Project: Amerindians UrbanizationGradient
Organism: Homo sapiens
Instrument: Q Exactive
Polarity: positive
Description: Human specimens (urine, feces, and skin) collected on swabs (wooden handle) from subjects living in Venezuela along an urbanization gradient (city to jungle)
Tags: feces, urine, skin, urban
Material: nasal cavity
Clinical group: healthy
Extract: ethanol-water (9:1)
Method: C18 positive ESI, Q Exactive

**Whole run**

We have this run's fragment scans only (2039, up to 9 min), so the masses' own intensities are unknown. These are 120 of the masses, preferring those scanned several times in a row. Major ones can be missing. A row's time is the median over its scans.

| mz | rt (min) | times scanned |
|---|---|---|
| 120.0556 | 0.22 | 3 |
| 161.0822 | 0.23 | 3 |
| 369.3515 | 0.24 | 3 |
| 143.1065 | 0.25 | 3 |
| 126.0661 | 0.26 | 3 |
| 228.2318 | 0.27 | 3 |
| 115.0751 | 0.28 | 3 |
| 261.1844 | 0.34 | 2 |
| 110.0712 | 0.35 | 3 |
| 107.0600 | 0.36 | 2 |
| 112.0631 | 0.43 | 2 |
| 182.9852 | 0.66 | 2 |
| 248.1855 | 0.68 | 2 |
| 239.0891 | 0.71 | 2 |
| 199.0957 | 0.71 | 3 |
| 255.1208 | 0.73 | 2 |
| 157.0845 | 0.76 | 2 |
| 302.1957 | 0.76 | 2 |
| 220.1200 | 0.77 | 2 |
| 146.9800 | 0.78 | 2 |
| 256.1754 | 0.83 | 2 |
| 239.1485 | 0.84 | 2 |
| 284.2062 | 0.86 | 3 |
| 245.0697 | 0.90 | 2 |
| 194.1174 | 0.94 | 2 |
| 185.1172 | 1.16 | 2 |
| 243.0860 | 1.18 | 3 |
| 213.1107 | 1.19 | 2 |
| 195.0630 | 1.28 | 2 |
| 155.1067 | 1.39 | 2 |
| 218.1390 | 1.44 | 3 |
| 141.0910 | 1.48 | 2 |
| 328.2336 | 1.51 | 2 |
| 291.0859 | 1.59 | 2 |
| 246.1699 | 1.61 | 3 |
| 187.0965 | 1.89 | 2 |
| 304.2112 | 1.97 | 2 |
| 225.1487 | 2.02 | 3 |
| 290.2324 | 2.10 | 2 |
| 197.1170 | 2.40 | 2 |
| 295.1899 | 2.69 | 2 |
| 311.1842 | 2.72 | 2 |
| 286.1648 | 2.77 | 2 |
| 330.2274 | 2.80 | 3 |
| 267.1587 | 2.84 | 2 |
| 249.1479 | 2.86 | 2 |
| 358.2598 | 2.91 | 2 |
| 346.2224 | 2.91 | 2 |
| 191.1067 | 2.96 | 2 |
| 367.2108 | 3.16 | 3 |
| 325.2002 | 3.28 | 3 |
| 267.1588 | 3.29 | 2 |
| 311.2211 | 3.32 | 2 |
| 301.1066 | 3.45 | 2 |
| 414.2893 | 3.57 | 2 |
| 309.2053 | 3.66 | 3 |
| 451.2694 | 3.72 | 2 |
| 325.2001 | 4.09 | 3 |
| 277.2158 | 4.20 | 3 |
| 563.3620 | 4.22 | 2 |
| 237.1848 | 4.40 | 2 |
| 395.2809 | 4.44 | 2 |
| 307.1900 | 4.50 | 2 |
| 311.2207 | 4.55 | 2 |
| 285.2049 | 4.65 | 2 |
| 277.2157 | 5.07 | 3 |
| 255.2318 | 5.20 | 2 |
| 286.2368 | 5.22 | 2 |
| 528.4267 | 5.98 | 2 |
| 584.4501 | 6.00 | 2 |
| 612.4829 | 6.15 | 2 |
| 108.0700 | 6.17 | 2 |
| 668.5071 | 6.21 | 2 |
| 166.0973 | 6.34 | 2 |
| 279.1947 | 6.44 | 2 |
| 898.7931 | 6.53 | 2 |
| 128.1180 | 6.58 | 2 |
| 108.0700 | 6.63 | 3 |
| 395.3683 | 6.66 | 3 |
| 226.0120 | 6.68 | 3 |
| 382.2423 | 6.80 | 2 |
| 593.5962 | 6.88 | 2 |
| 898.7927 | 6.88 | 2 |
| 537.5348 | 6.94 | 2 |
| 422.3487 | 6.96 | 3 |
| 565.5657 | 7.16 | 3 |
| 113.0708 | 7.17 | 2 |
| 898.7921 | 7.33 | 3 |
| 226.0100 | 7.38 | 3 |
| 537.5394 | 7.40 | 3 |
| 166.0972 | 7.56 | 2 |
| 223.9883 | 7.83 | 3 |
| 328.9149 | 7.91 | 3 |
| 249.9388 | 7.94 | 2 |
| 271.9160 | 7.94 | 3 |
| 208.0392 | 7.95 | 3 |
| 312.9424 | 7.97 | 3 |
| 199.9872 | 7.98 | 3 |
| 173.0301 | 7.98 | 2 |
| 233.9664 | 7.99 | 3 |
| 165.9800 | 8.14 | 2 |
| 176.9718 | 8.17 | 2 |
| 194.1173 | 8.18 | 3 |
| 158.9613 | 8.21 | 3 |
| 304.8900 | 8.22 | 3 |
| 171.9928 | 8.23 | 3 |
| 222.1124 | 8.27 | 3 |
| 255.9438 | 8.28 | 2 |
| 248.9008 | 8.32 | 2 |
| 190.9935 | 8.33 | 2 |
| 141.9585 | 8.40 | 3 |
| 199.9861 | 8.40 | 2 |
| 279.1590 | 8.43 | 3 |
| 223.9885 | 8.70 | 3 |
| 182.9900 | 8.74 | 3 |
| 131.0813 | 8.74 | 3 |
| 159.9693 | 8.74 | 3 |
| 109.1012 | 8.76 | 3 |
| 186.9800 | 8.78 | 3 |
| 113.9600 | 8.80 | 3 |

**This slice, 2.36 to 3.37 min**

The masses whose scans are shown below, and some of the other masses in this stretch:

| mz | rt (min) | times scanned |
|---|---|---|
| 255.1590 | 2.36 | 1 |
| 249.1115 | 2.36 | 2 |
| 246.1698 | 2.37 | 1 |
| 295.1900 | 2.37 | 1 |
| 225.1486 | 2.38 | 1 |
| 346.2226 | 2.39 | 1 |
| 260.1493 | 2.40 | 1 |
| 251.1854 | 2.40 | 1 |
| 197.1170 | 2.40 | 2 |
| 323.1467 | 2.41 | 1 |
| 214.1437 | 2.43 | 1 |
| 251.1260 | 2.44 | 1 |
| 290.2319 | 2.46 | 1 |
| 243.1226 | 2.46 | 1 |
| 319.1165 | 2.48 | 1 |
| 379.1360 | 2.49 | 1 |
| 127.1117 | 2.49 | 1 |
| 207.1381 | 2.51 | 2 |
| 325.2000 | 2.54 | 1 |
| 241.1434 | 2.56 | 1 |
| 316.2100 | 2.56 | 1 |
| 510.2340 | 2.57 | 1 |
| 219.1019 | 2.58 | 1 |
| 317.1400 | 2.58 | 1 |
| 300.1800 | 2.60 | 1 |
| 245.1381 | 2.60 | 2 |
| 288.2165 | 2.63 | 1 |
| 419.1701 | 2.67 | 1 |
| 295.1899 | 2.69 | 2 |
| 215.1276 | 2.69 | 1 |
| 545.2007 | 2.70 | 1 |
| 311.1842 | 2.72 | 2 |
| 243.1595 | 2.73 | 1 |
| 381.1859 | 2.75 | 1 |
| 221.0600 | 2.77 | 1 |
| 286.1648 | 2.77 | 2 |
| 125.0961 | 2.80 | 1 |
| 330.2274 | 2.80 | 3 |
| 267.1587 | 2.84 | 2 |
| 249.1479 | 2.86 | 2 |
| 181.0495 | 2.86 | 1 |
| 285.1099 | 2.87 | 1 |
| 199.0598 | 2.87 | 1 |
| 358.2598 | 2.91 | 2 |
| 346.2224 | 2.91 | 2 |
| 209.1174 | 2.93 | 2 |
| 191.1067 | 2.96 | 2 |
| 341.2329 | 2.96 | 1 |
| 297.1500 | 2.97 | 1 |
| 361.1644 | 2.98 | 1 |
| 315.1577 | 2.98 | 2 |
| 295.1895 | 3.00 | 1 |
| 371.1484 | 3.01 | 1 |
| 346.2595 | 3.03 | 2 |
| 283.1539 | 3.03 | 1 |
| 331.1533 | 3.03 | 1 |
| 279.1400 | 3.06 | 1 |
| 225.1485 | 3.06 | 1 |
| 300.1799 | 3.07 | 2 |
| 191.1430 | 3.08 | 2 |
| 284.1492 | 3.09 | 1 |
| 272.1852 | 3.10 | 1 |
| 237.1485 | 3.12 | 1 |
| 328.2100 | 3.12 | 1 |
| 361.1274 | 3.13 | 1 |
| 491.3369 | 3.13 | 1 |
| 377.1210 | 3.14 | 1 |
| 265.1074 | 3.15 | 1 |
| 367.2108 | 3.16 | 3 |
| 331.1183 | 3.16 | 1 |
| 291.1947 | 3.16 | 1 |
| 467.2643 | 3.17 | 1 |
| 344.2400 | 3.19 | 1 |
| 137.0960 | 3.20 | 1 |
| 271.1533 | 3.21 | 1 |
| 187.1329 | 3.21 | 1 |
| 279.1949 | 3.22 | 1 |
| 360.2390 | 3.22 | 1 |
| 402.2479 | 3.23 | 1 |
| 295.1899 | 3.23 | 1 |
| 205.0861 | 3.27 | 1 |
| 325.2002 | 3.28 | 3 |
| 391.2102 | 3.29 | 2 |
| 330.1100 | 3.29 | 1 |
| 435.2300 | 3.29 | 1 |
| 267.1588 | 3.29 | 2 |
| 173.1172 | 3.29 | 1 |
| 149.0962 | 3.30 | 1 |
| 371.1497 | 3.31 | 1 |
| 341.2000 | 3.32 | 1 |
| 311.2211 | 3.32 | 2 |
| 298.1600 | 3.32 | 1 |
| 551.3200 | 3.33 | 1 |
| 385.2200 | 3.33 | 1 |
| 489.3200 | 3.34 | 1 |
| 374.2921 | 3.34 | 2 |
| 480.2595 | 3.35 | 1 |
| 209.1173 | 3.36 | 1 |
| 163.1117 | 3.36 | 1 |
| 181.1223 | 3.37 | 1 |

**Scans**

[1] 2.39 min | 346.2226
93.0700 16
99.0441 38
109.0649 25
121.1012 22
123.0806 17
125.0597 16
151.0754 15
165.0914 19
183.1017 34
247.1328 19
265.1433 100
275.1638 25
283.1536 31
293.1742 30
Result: C17H32NO6+; most likely C17H28O6 as [M+NH4]+. No structure assigned.
Assigned peaks:
  293.1742 C17H25O4+
  283.1536 C15H23O5+
  275.1638 C17H23O3+
  265.1433 C15H21O4+
  247.1328 C15H19O3+
  183.1017 C10H15O3+
  165.0914 C10H13O2+
  151.0754 C9H11O2+
  125.0597 C7H9O2+
  109.0649 C7H9O+
  99.0441 C5H7O2+
  93.0700 C7H9+

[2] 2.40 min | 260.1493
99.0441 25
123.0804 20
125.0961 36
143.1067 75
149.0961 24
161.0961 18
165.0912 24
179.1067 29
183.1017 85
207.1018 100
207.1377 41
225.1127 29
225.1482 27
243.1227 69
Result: C12H22NO5+; most likely C12H18O5 as [M+NH4]+. No structure assigned.
Assigned peaks:
  243.1227 C12H19O5+
  225.1127 C12H17O4+
  207.1018 C12H15O3+
  183.1017 C10H15O3+
  179.1067 C11H15O2+
  165.0912 C10H13O2+
  161.0961 C11H13O+
  149.0961 C10H13O+
  143.1067 C8H15O2+
  99.0441 C5H7O2+

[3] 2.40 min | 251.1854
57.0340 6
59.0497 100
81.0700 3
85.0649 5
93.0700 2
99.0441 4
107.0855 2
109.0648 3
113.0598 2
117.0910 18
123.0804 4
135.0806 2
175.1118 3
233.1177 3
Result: C12H27O5+; most likely C12H26O5 as [M+H]+. No structure assigned. Class: Organooxygen compounds.
Ranked candidates for C12H26O5 [M+H]+:
  Tetrapropylene glycol, CC(O)COC(C)COC(C)COC(C)CO, p=48%
  CC(O)COCC(C)OC(C)COCC(C)O, p=5%
  1-[2-[2-(2-hydroxypropoxy)propoxy]propoxy]propan-2-ol, CC(O)COCC(C)OCC(C)OCC(C)O, p=4%
  CC(O)COC(C)COCC(C)OCC(C)O, p=4%
  something else, p=39%
Assigned peaks:
  117.0910 C6H13O2+
  85.0649 C5H9O+
  59.0497 C3H7O+
  57.0340 C3H5O+

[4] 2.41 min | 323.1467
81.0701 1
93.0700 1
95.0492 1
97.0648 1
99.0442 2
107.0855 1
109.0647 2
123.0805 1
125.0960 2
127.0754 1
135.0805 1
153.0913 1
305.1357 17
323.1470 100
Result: C15H24NaO6+; most likely C15H24O6 as [M+Na]+. No structure assigned.
Assigned peaks:
  323.1470 C15H24NaO6+ precursor
  305.1357 C15H22NaO5+
  153.0913 C9H13O2+
  127.0754 C7H11O2+
  109.0647 C7H9O+
  107.0855 C8H11+
  99.0442 C5H7O2+
  97.0648 C6H9O+
  95.0492 C6H7O+
  93.0700 C7H9+
  81.0701 C6H9+

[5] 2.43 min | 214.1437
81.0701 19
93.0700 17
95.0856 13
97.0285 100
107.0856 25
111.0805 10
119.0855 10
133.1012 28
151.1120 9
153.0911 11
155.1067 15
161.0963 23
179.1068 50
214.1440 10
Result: The ion is C11H20NO3+.
Assigned peaks:
  214.1440 C11H20NO3+ precursor
  179.1068 C11H15O2+
  161.0963 C11H13O+
  155.1067 C9H15O2+
  153.0911 C9H13O2+
  151.1120 C10H15O+
  119.0855 C9H11+
  111.0805 C7H11O+
  107.0856 C8H11+
  97.0285 C5H5O2+
  95.0856 C7H11+
  93.0700 C7H9+
  81.0701 C6H9+

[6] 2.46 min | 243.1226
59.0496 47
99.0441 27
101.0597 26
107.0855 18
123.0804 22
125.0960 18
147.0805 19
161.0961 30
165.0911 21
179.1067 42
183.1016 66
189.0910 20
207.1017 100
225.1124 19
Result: Comes out with scan 2, and together they fit one molecule, C12H18O5, as [M+NH4]+ there and [M+H]+ here. So this ion is probably C12H19O5+.
Assigned peaks:
  225.1124 C12H17O4+
  207.1017 C12H15O3+
  189.0910 C12H13O2+
  183.1016 C10H15O3+
  179.1067 C11H15O2+
  165.0911 C10H13O2+
  161.0961 C11H13O+
  147.0805 C10H11O+
  107.0855 C8H11+
  101.0597 C5H9O2+
  99.0441 C5H7O2+
  59.0496 C3H7O+

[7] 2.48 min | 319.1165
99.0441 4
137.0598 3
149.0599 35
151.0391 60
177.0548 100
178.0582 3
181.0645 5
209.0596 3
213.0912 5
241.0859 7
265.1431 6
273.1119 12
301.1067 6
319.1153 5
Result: C17H19O6+; most likely C17H18O6 as [M+H]+. No structure assigned.
Ranked candidates for C17H18O6 [M+H]+:
  COc1cc(C(=O)C(CO)c2ccc(O)c(OC)c2)ccc1O, p=41%
  Erone, COc1cc(C(=O)C(CO)Oc2ccccc2OC)ccc1O, p=18%
  COc1ccc(C(=O)C(O)Cc2ccc(O)c(OC)c2)c(O)c1, p=7%
  COc1ccc(O)c(C(=O)C(CO)c2ccc(OC)c(O)c2)c1, p=4%
  something else, p=30%
Assigned peaks:
  319.1153 C17H19O6+ precursor
  301.1067 C17H17O5+
  273.1119 C16H17O4+
  241.0859 C15H13O3+
  213.0912 C14H13O2+
  181.0645 C13H9O+
  177.0548 C10H9O3+
  151.0391 C8H7O3+
  149.0599 C9H9O2+
  99.0441 C5H7O2+

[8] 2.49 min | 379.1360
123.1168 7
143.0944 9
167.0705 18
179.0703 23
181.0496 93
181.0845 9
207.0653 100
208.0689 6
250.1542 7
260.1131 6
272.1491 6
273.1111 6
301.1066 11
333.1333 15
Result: C19H23O8+; most likely C19H22O8 as [M+H]+. No structure assigned.
Ranked candidates for C19H22O8 [M+H]+:
  COc1cc(C(=O)C(CO)c2cc(OC)c(O)c(OC)c2)cc(OC)c1O, p=18%
  COc1cc(C(=O)C(CO)Oc2c(OC)cccc2OC)cc(OC)c1O, p=7%
  something else, p=75%
Assigned peaks:
  333.1333 C18H21O6+
  301.1066 C17H17O5+
  273.1111 C16H17O4+
  207.0653 C11H11O4+
  181.0496 C9H9O4+
  179.0703 C10H11O3+
  167.0705 C9H11O3+
  123.1168 C9H15+

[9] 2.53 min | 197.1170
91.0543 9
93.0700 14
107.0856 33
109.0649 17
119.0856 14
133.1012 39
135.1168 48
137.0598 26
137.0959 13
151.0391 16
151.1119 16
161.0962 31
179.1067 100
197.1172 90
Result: C11H16O3, [M+H]+: Loliolide or an isomer (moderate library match). CC1(C)CC(O)CC2(C)OC(=O)C=C12. (Organoheterocyclic compounds > Benzofurans).
Assigned peaks:
  197.1172 C11H17O3+ precursor
  179.1067 C11H15O2+
  161.0962 C11H13O+
  151.1119 C10H15O+
  137.0959 C9H13O+
  137.0598 C8H9O2+
  135.1168 C10H15+
  119.0856 C9H11+
  109.0649 C7H9O+
  107.0856 C8H11+
  93.0700 C7H9+
  91.0543 C7H7+

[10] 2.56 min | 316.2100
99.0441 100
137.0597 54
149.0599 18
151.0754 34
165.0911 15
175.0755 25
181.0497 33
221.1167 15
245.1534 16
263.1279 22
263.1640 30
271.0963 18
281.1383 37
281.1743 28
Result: C16H30NO5+; most likely C16H26O5 as [M+NH4]+. No structure assigned.
Assigned peaks:
  281.1743 C16H25O4+
  263.1640 C16H23O3+
  245.1534 C16H21O2+
  221.1167 C13H17O3+
  165.0911 C10H13O2+
  151.0754 C9H11O2+
  149.0599 C9H9O2+
  137.0597 C8H9O2+
  99.0441 C5H7O2+

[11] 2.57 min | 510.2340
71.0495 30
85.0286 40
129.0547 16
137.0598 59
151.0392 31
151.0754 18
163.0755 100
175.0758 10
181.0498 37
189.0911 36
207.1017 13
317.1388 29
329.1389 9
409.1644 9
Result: [M+NH4]+ of C25H32O10; a weak lead is Massonianoside B, COc1cc(C2Oc3c(O)cc(CCCO)cc3C2CO)ccc1OC1OC(C)C(O)C(O)C1O or something close to it.
Assigned peaks:
  409.1644 C24H25O6+
  329.1389 C19H21O5+
  317.1388 C18H21O5+
  207.1017 C12H15O3+
  189.0911 C12H13O2+
  181.0498 C9H9O4+
  175.0758 C11H11O2+
  163.0755 C10H11O2+
  151.0754 C9H11O2+
  151.0392 C8H7O3+
  137.0598 C8H9O2+
  129.0547 C6H9O3+
  85.0286 C4H5O2+
  71.0495 C4H7O+

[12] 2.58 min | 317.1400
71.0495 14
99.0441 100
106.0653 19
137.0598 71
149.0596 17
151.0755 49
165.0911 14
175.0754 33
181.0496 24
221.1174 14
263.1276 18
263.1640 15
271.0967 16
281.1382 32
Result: C18H21O5+; most likely C18H20O5 as [M+H]+. No structure assigned.
Assigned peaks:
  271.0967 C16H15O4+
  263.1276 C15H19O4+
  221.1174 C13H17O3+
  181.0496 C9H9O4+
  175.0754 C11H11O2+
  165.0911 C10H13O2+
  151.0755 C9H11O2+
  149.0596 C9H9O2+
  137.0598 C8H9O2+
  99.0441 C5H7O2+
  71.0495 C4H7O+

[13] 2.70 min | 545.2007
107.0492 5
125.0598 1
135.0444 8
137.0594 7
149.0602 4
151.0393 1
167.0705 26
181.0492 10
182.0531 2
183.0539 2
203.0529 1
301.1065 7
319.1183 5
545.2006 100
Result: C26H34NaO11+; most likely C26H34O11 as [M+Na]+. No structure assigned. A better scan would help confirm this.
Assigned peaks:
  545.2006 C26H34NaO11+ precursor
  319.1183 C17H19O6+
  203.0529 C6H12NaO6+
  181.0492 C9H9O4+
  167.0705 C9H11O3+
  151.0393 C8H7O3+
  149.0602 C9H9O2+
  137.0594 C8H9O2+
  135.0444 C8H7O2+
  125.0598 C7H9O2+
  107.0492 C7H7O+

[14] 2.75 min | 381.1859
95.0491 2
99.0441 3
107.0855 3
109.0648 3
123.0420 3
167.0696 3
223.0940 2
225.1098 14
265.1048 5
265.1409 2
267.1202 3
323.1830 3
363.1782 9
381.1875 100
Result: C18H30NaO7+; most likely C18H30O7 as [M+Na]+. No structure assigned.
Assigned peaks:
  381.1875 C18H30NaO7+ precursor
  363.1782 C18H28NaO6+
  323.1830 C16H28NaO5+
  267.1202 C12H20NaO5+
  265.1409 C13H22NaO4+
  265.1048 C12H18NaO5+
  225.1098 C10H18NaO4+
  223.0940 C10H16NaO4+
  167.0696 C9H11O3+
  123.0420 C5H8NaO2+
  109.0648 C7H9O+
  107.0855 C8H11+
  99.0441 C5H7O2+
  95.0491 C6H7O+

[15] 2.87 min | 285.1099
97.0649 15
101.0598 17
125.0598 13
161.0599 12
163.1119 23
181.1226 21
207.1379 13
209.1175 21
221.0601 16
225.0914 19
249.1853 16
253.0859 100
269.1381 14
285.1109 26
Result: Ion formula probably C15H18NaO4+.
Assigned peaks:
  285.1109 C15H18NaO4+ precursor
  225.0914 C15H13O2+
  209.1175 C12H17O3+
  181.1226 C11H17O2+
  163.1119 C11H15O+
  161.0599 C10H9O2+
  125.0598 C7H9O2+
  101.0598 C5H9O2+
  97.0649 C6H9O+

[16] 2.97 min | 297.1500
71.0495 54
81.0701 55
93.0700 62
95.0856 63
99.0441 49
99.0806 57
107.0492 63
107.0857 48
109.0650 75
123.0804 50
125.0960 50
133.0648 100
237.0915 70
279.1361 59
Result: Ion formula probably C19H21O3+. A better scan would help confirm this.
Assigned peaks:
  237.0915 C16H13O2+
  133.0648 C9H9O+
  109.0650 C7H9O+
  107.0857 C8H11+
  107.0492 C7H7O+
  99.0806 C6H11O+
  99.0441 C5H7O2+
  95.0856 C7H11+
  93.0700 C7H9+
  81.0701 C6H9+
  71.0495 C4H7O+

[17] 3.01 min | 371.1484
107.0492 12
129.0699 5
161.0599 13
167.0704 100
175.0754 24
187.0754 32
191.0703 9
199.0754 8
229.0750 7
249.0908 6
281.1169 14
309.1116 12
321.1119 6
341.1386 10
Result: Ion formula probably C21H23O6+.
Assigned peaks:
  341.1386 C20H21O5+
  321.1119 C20H17O4+
  309.1116 C19H17O4+
  281.1169 C18H17O3+
  249.0908 C17H13O2+
  199.0754 C13H11O2+
  191.0703 C11H11O3+
  187.0754 C12H11O2+
  175.0754 C11H11O2+
  167.0704 C9H11O3+
  161.0599 C10H9O2+
  129.0699 C10H9+
  107.0492 C7H7O+

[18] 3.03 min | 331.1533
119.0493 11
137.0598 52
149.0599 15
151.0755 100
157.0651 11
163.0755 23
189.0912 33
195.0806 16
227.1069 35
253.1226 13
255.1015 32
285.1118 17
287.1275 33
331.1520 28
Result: The ion is C19H23O5+.
Assigned peaks:
  331.1520 C19H23O5+ precursor
  287.1275 C17H19O4+
  285.1118 C17H17O4+
  255.1015 C16H15O3+
  253.1226 C17H17O2+
  227.1069 C15H15O2+
  195.0806 C14H11O+
  189.0912 C12H13O2+
  163.0755 C10H11O2+
  157.0651 C11H9O+
  151.0755 C9H11O2+
  149.0599 C9H9O2+
  137.0598 C8H9O2+
  119.0493 C8H7O+

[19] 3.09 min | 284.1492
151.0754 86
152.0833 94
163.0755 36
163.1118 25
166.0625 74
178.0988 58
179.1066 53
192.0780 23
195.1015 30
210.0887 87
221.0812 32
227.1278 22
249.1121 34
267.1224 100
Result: C14H22NO5+; most likely C14H18O5 as [M+NH4]+. No structure assigned.
Assigned peaks:
  267.1224 C14H19O5+
  249.1121 C14H17O4+
  227.1278 C12H19O4+
  221.0812 C12H13O4+
  210.0887 C11H14O4+•
  195.1015 C11H15O3+
  192.0780 C11H12O3+•
  179.1066 C11H15O2+
  178.0988 C11H14O2+•
  166.0625 C9H10O3+•
  163.1118 C11H15O+
  163.0755 C10H11O2+
  152.0833 C9H12O2+•
  151.0754 C9H11O2+

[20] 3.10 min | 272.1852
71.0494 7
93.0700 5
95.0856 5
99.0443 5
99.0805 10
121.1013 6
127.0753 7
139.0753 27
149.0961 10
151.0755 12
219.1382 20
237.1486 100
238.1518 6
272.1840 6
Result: C14H26NO4+; most likely C14H22O4 as [M+NH4]+. No structure assigned.
Ranked candidates for C14H22O4 [M+NH4]+:
  tetradecane-2,5,8,11-tetrone, CCCC(=O)CCC(=O)CCC(=O)CCC(C)=O, p=15%
  something else, p=85%
Assigned peaks:
  272.1840 C14H26NO4+ precursor
  237.1486 C14H21O3+
  219.1382 C14H19O2+
  149.0961 C10H13O+
  139.0753 C8H11O2+
  127.0753 C7H11O2+
  99.0805 C6H11O+
  99.0443 C5H7O2+
  95.0856 C7H11+
  93.0700 C7H9+
  71.0494 C4H7O+

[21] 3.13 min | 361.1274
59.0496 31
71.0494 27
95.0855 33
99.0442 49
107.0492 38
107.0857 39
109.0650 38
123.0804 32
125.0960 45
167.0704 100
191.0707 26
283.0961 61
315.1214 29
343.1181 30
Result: C19H21O7+; most likely C19H20O7 as [M+H]+. No structure assigned.
Ranked candidates for C19H20O7 [M+H]+:
  COc1cc(C2Oc3c(OC)cc(C=O)cc3C2CO)cc(OC)c1O, p=15%
  something else, p=85%
Assigned peaks:
  343.1181 C19H19O6+
  315.1214 C18H19O5+
  283.0961 C17H15O4+
  191.0707 C11H11O3+
  167.0704 C9H11O3+
  109.0650 C7H9O+
  107.0857 C8H11+
  107.0492 C7H7O+
  99.0442 C5H7O2+
  95.0855 C7H11+
  71.0494 C4H7O+
  59.0496 C3H7O+

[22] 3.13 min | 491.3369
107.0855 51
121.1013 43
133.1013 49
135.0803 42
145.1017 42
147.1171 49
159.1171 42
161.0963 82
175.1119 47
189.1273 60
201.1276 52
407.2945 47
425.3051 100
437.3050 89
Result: C29H47O6+; most likely C29H46O6 as [M+H]+. No structure assigned.
Assigned peaks:
  437.3050 C29H41O3+
  425.3051 C28H41O3+
  407.2945 C28H39O2+
  201.1276 C14H17O+
  189.1273 C13H17O+
  175.1119 C12H15O+
  161.0963 C11H13O+
  159.1171 C12H15+
  147.1171 C11H15+
  145.1017 C11H13+
  107.0855 C8H11+

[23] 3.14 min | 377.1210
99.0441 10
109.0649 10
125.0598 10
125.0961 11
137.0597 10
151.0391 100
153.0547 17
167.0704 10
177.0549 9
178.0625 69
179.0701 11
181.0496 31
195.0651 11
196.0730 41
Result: C19H21O8+; most likely C19H20O8 as [M+H]+. No structure assigned.
Assigned peaks:
  196.0730 C10H12O4+•
  195.0651 C10H11O4+
  181.0496 C9H9O4+
  179.0701 C10H11O3+
  178.0625 C10H10O3+•
  177.0549 C10H9O3+
  167.0704 C9H11O3+
  153.0547 C8H9O3+
  151.0391 C8H7O3+
  137.0597 C8H9O2+
  125.0598 C7H9O2+
  109.0649 C7H9O+
  99.0441 C5H7O2+

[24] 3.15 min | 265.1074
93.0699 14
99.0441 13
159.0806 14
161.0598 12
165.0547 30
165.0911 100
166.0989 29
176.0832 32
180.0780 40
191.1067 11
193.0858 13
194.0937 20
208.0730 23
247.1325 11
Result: The ion is C14H17O5+.
Assigned peaks:
  208.0730 C11H12O4+•
  194.0937 C11H14O3+•
  193.0858 C11H13O3+
  191.1067 C12H15O2+
  180.0780 C10H12O3+•
  176.0832 C11H12O2+•
  166.0989 C10H14O2+•
  165.0911 C10H13O2+
  165.0547 C9H9O3+
  161.0598 C10H9O2+
  159.0806 C11H11O+
  99.0441 C5H7O2+
  93.0699 C7H9+

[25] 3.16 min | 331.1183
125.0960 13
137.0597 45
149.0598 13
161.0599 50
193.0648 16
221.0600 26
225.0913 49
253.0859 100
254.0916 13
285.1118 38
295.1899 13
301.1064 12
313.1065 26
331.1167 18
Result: C18H19O6+; most likely C18H18O6 as [M+H]+. No structure assigned.
Ranked candidates for C18H18O6 [M+H]+:
  Ficusal, COc1cc(C2Oc3c(OC)cc(C=O)cc3C2CO)ccc1O, p=37%
  COc1cc(O)cc(C2Oc3c(OC)cc(C=O)cc3C2CO)c1, p=4%
  3,4-bis(4-hydroxy-3-methoxyphenyl)oxolan-2-one, COc1cc(C2COC(=O)C2c2ccc(O)c(OC)c2)ccc1O, p=3%
  something else, p=56%
Assigned peaks:
  331.1167 C18H19O6+ precursor
  313.1065 C18H17O5+
  301.1064 C17H17O5+
  285.1118 C17H17O4+
  253.0859 C16H13O3+
  225.0913 C15H13O2+
  221.0600 C15H9O2+
  193.0648 C14H9O+
  161.0599 C10H9O2+
  149.0598 C9H9O2+
  137.0597 C8H9O2+

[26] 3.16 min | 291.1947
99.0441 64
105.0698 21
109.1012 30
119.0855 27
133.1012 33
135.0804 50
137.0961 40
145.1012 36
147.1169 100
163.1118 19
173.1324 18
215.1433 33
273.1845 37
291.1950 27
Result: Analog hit: androstanedione | CC12CCC3C(CCC4CC(=O)CCC43C)C1CCC2=O | [M+H]+ | delta +1.9793 | +O -CH2. Likely C18H26O3, observed as [M+H]+. The scaffold is a hypothesis.
Assigned peaks:
  291.1950 C18H27O3+ precursor
  273.1845 C18H25O2+
  215.1433 C15H19O+
  173.1324 C13H17+
  163.1118 C11H15O+
  147.1169 C11H15+
  145.1012 C11H13+
  137.0961 C9H13O+
  119.0855 C9H11+
  109.1012 C8H13+
  105.0698 C8H9+
  99.0441 C5H7O2+

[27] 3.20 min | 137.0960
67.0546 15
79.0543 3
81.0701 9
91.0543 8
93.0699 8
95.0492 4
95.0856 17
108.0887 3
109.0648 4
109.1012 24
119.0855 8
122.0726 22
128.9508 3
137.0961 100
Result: The ion is C9H13O+.
Assigned peaks:
  137.0961 C9H13O+ precursor
  122.0726 C8H10O+•
  119.0855 C9H11+
  109.1012 C8H13+
  109.0648 C7H9O+
  95.0856 C7H11+
  95.0492 C6H7O+
  93.0699 C7H9+
  91.0543 C7H7+
  81.0701 C6H9+
  79.0543 C6H7+
  67.0546 C5H7+

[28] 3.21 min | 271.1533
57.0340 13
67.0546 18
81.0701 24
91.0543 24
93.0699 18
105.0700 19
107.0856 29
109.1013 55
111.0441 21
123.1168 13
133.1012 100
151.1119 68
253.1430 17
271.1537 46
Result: The ion is C14H23O5+.
Assigned peaks:
  271.1537 C14H23O5+ precursor
  253.1430 C14H21O4+
  151.1119 C10H15O+
  123.1168 C9H15+
  111.0441 C6H7O2+
  109.1013 C8H13+
  107.0856 C8H11+
  105.0700 C8H9+
  93.0699 C7H9+
  91.0543 C7H7+
  81.0701 C6H9+
  67.0546 C5H7+
  57.0340 C3H5O+

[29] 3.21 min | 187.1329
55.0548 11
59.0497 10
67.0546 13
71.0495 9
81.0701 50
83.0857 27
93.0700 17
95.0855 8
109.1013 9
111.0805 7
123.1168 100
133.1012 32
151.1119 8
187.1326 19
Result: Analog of 3-hydroxy-8-undecenoic acid (CCC=CCCCCC(O)CC(=O)O); mass difference -14.0157, -CH2. So [M+H]+ of C10H18O3. The scaffold is a hypothesis.
Assigned peaks:
  187.1326 C10H19O3+ precursor
  151.1119 C10H15O+
  123.1168 C9H15+
  109.1013 C8H13+
  95.0855 C7H11+
  93.0700 C7H9+
  83.0857 C6H11+
  81.0701 C6H9+
  71.0495 C4H7O+
  67.0546 C5H7+
  59.0497 C3H7O+
  55.0548 C4H7+

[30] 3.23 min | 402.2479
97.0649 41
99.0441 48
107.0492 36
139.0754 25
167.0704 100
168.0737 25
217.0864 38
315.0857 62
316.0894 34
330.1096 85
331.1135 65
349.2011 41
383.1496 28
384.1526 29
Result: C20H36NO7+; most likely C20H32O7 as [M+NH4]+. No structure assigned.
Ranked candidates for C20H32O7 [M+NH4]+:
  Botcinin E, CCCCC(O)C=CC(=O)OC1C(C)OC2(C)C(O)C(C)C(=O)OC2C1C, p=11%
  something else, p=89%
Assigned peaks:
  349.2011 C20H29O5+
  217.0864 C13H13O3+
  167.0704 C9H11O3+
  139.0754 C8H11O2+
  107.0492 C7H7O+
  99.0441 C5H7O2+
  97.0649 C6H9O+

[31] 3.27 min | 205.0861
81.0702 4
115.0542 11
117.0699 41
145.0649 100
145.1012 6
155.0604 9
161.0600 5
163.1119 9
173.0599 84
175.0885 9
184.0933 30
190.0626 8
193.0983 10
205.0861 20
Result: Level 3: related to the [M+H-H2O]+ ion of Sinapyl alcohol, COc1cc(C=CCO)cc(OC)c1O, with +C (+12.0000 Da). Ion formula C12H13O3+. The formula is firmer than the structure.
Assigned peaks:
  205.0861 C12H13O3+ precursor
  173.0599 C11H9O2+
  161.0600 C10H9O2+
  145.0649 C10H9O+
  117.0699 C9H9+
  115.0542 C9H7+
  81.0702 C6H9+

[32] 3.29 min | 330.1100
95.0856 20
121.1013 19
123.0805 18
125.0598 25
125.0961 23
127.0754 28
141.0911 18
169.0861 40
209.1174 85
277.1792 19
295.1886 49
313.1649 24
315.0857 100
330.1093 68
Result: By mass alone: 141.0911 C8H13O2+, 127.0754 C7H11O2+, 125.0598 C7H9O2+, 95.0856 C7H11+.

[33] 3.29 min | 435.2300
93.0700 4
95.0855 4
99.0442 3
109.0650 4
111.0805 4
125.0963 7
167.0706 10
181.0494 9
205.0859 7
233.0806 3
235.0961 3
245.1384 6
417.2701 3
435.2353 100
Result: Tentative formulas, best first: C24H36O5P+ 0.38. By mass alone: 109.0650 C7H9O+, 99.0442 C5H7O2+, 95.0855 C7H11+, 93.0700 C7H9+.

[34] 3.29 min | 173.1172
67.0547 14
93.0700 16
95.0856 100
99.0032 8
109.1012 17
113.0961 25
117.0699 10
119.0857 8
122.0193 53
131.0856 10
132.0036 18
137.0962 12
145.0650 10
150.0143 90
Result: C9H17O3+; most likely C9H16O3 as [M+H]+. No structure assigned.
Ranked candidates for C9H16O3 [M+H]+:
  6-[(2S)-butan-2-yl]-4-hydroxyoxan-2-one, CCC(C)C1CC(O)CC(=O)O1, p=6%
  Prelactone B, CC(C)C1OC(=O)CC(O)C1C, p=5%
  something else, p=89%
Assigned peaks:
  137.0962 C9H13O+
  119.0857 C9H11+
  113.0961 C7H13O+
  109.1012 C8H13+
  95.0856 C7H11+
  93.0700 C7H9+
  67.0547 C5H7+

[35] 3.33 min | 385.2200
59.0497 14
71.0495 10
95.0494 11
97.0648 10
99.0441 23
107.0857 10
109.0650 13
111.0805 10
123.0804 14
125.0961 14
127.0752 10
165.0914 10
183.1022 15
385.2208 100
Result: The ion is C20H33O7+. This ion alone may not settle the call.
Assigned peaks:
  385.2208 C20H33O7+ precursor
  183.1022 C10H15O3+
  165.0914 C10H13O2+
  127.0752 C7H11O2+
  111.0805 C7H11O+
  109.0650 C7H9O+
  107.0857 C8H11+
  99.0441 C5H7O2+
  97.0648 C6H9O+
  95.0494 C6H7O+
  71.0495 C4H7O+
  59.0497 C3H7O+

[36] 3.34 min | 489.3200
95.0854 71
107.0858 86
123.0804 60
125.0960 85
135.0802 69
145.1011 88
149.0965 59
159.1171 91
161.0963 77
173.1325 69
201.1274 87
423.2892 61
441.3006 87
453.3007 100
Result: The ion is C29H45O6+.
Assigned peaks:
  453.3007 C29H41O4+
  441.3006 C28H41O4+
  423.2892 C28H39O3+
  201.1274 C14H17O+
  173.1325 C13H17+
  161.0963 C11H13O+
  159.1171 C12H15+
  149.0965 C10H13O+
  145.1011 C11H13+
  107.0858 C8H11+
  95.0854 C7H11+

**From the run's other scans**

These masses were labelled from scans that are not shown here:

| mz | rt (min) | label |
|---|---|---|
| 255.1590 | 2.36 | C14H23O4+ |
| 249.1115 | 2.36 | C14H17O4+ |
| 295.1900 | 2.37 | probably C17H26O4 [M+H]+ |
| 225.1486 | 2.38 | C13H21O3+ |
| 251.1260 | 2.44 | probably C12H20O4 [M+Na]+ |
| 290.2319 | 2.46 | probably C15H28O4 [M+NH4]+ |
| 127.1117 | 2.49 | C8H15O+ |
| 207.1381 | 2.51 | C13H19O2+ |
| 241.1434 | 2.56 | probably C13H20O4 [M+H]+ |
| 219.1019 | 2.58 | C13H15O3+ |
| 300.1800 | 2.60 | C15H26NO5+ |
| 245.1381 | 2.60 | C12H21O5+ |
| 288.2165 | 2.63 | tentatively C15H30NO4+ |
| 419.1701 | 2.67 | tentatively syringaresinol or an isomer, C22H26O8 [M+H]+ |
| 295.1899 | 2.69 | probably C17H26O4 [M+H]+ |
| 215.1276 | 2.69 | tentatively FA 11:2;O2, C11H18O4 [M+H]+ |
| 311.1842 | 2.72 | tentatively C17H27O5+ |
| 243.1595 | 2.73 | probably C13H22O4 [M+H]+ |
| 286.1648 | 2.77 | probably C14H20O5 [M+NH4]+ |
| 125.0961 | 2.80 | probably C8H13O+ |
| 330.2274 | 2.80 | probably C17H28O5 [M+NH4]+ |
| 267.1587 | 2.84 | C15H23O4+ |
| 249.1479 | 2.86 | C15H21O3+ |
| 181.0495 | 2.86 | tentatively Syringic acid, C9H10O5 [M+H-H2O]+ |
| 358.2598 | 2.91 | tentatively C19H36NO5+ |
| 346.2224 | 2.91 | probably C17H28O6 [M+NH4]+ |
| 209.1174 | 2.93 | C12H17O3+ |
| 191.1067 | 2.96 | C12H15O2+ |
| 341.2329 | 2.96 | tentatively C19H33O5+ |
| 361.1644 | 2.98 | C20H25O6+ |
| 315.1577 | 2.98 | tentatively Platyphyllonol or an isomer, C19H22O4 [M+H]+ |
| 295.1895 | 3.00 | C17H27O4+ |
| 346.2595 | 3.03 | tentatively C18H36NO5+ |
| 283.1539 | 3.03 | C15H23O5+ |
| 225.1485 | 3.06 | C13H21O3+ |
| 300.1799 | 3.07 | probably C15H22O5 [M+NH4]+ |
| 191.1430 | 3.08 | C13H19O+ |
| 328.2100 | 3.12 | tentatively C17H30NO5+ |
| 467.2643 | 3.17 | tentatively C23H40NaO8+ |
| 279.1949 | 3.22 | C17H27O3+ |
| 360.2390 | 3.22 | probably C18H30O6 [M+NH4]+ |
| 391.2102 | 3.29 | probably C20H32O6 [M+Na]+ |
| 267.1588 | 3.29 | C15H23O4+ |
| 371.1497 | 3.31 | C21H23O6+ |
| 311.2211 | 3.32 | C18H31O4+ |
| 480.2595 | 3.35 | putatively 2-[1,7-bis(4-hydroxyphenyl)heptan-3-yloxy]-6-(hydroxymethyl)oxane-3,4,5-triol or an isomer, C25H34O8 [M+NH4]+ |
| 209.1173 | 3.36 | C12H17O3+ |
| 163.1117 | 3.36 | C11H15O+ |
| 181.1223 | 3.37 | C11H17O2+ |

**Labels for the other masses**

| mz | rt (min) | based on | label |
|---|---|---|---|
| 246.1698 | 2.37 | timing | probably [M+NH4]+ of the molecule that gives 251.1260 (C12H20O4) |
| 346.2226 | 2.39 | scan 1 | probably C17H28O6 [M+NH4]+ |
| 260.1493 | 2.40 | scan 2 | probably C12H18O5 [M+NH4]+ |
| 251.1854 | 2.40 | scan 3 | probably C12H26O5 [M+H]+ |
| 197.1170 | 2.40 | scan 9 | tentatively Loliolide or an isomer, C11H16O3 [M+H]+ |
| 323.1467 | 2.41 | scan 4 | probably C15H24O6 [M+Na]+ |
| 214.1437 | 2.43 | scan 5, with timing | probably [M+NH4]+ of the molecule that gives 197.1170 (tentatively Loliolide or an isomer) |
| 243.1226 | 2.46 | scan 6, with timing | probably [M+H]+ of the molecule that gives 260.1493 (C12H18O5) |
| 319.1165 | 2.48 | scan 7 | probably C17H18O6 [M+H]+ |
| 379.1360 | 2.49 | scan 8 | probably C19H22O8 [M+H]+ |
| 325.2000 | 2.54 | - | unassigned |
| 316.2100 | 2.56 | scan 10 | probably C16H26O5 [M+NH4]+ |
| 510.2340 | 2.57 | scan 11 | tentatively Massonianoside B or an isomer, C25H32O10 [M+NH4]+ |
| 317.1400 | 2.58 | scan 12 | probably C18H20O5 [M+H]+ |
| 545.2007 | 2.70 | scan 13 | probably C26H34O11 [M+Na]+ |
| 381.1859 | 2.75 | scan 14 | probably C18H30O7 [M+Na]+ |
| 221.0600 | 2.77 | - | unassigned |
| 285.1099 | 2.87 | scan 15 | tentatively C15H18NaO4+ |
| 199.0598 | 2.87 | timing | probably [M+H]+ of the molecule that gives 181.0495 (tentatively Syringic acid) |
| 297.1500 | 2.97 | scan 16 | tentatively C19H21O3+ |
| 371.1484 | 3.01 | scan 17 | tentatively C21H23O6+ |
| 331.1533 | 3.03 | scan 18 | C19H23O5+ |
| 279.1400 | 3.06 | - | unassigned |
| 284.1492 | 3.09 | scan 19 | probably C14H18O5 [M+NH4]+ |
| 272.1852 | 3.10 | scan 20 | probably C14H22O4 [M+NH4]+ |
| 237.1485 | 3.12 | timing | probably [M+H-H2O]+ of the molecule that gives 272.1852 (C14H22O4) |
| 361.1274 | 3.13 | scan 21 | probably C19H20O7 [M+H]+ |
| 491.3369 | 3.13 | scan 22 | probably C29H46O6 [M+H]+ |
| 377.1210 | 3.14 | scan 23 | probably C19H20O8 [M+H]+ |
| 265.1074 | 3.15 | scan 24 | C14H17O5+ |
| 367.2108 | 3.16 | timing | probably [M+H-H2O]+ of the molecule that gives 402.2479 (C20H32O7) |
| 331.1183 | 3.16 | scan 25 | probably C18H18O6 [M+H]+ |
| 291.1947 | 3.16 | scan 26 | probably C18H26O3 [M+H]+ |
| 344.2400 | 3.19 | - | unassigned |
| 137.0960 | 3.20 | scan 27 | C9H13O+ |
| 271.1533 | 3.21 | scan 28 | C14H23O5+ |
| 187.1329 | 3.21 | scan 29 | probably C10H18O3 [M+H]+ |
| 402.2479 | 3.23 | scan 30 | probably C20H32O7 [M+NH4]+ |
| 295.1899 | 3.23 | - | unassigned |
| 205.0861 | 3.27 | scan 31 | C12H13O3+ |
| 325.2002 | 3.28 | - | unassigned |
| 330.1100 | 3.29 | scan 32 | unassigned |
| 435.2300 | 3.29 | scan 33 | unassigned |
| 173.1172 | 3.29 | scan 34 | probably C9H16O3 [M+H]+ |
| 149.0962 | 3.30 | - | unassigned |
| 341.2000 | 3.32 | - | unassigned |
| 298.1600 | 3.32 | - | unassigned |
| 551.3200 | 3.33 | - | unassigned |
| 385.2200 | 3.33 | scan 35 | probably C20H33O7+ |
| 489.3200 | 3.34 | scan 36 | C29H45O6+ |
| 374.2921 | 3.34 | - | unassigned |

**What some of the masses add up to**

- At 2.40 min, 2 masses probably come from one molecule, C12H18O5: 260.1493 [M+NH4]+ and 243.1226 [M+H]+.
- At 2.40 min, 2 masses probably come from one molecule, tentatively Loliolide or an isomer (C11H16O3): 197.1170 [M+H]+ and 214.1437 [M+NH4]+.
- At 2.44 min, 2 masses probably come from one molecule, C12H20O4: 251.1260 [M+Na]+ and 246.1698 [M+NH4]+.
- At 2.86 min, 2 masses probably come from one molecule, tentatively Syringic acid (C9H10O5): 181.0495 [M+H-H2O]+ and 199.0598 [M+H]+.
- At 3.10 min, 2 masses probably come from one molecule, C14H22O4: 272.1852 [M+NH4]+ and 237.1485 [M+H-H2O]+.
- At 3.23 min, 2 masses probably come from one molecule, C20H32O7: 402.2479 [M+NH4]+ and 367.2108 [M+H-H2O]+.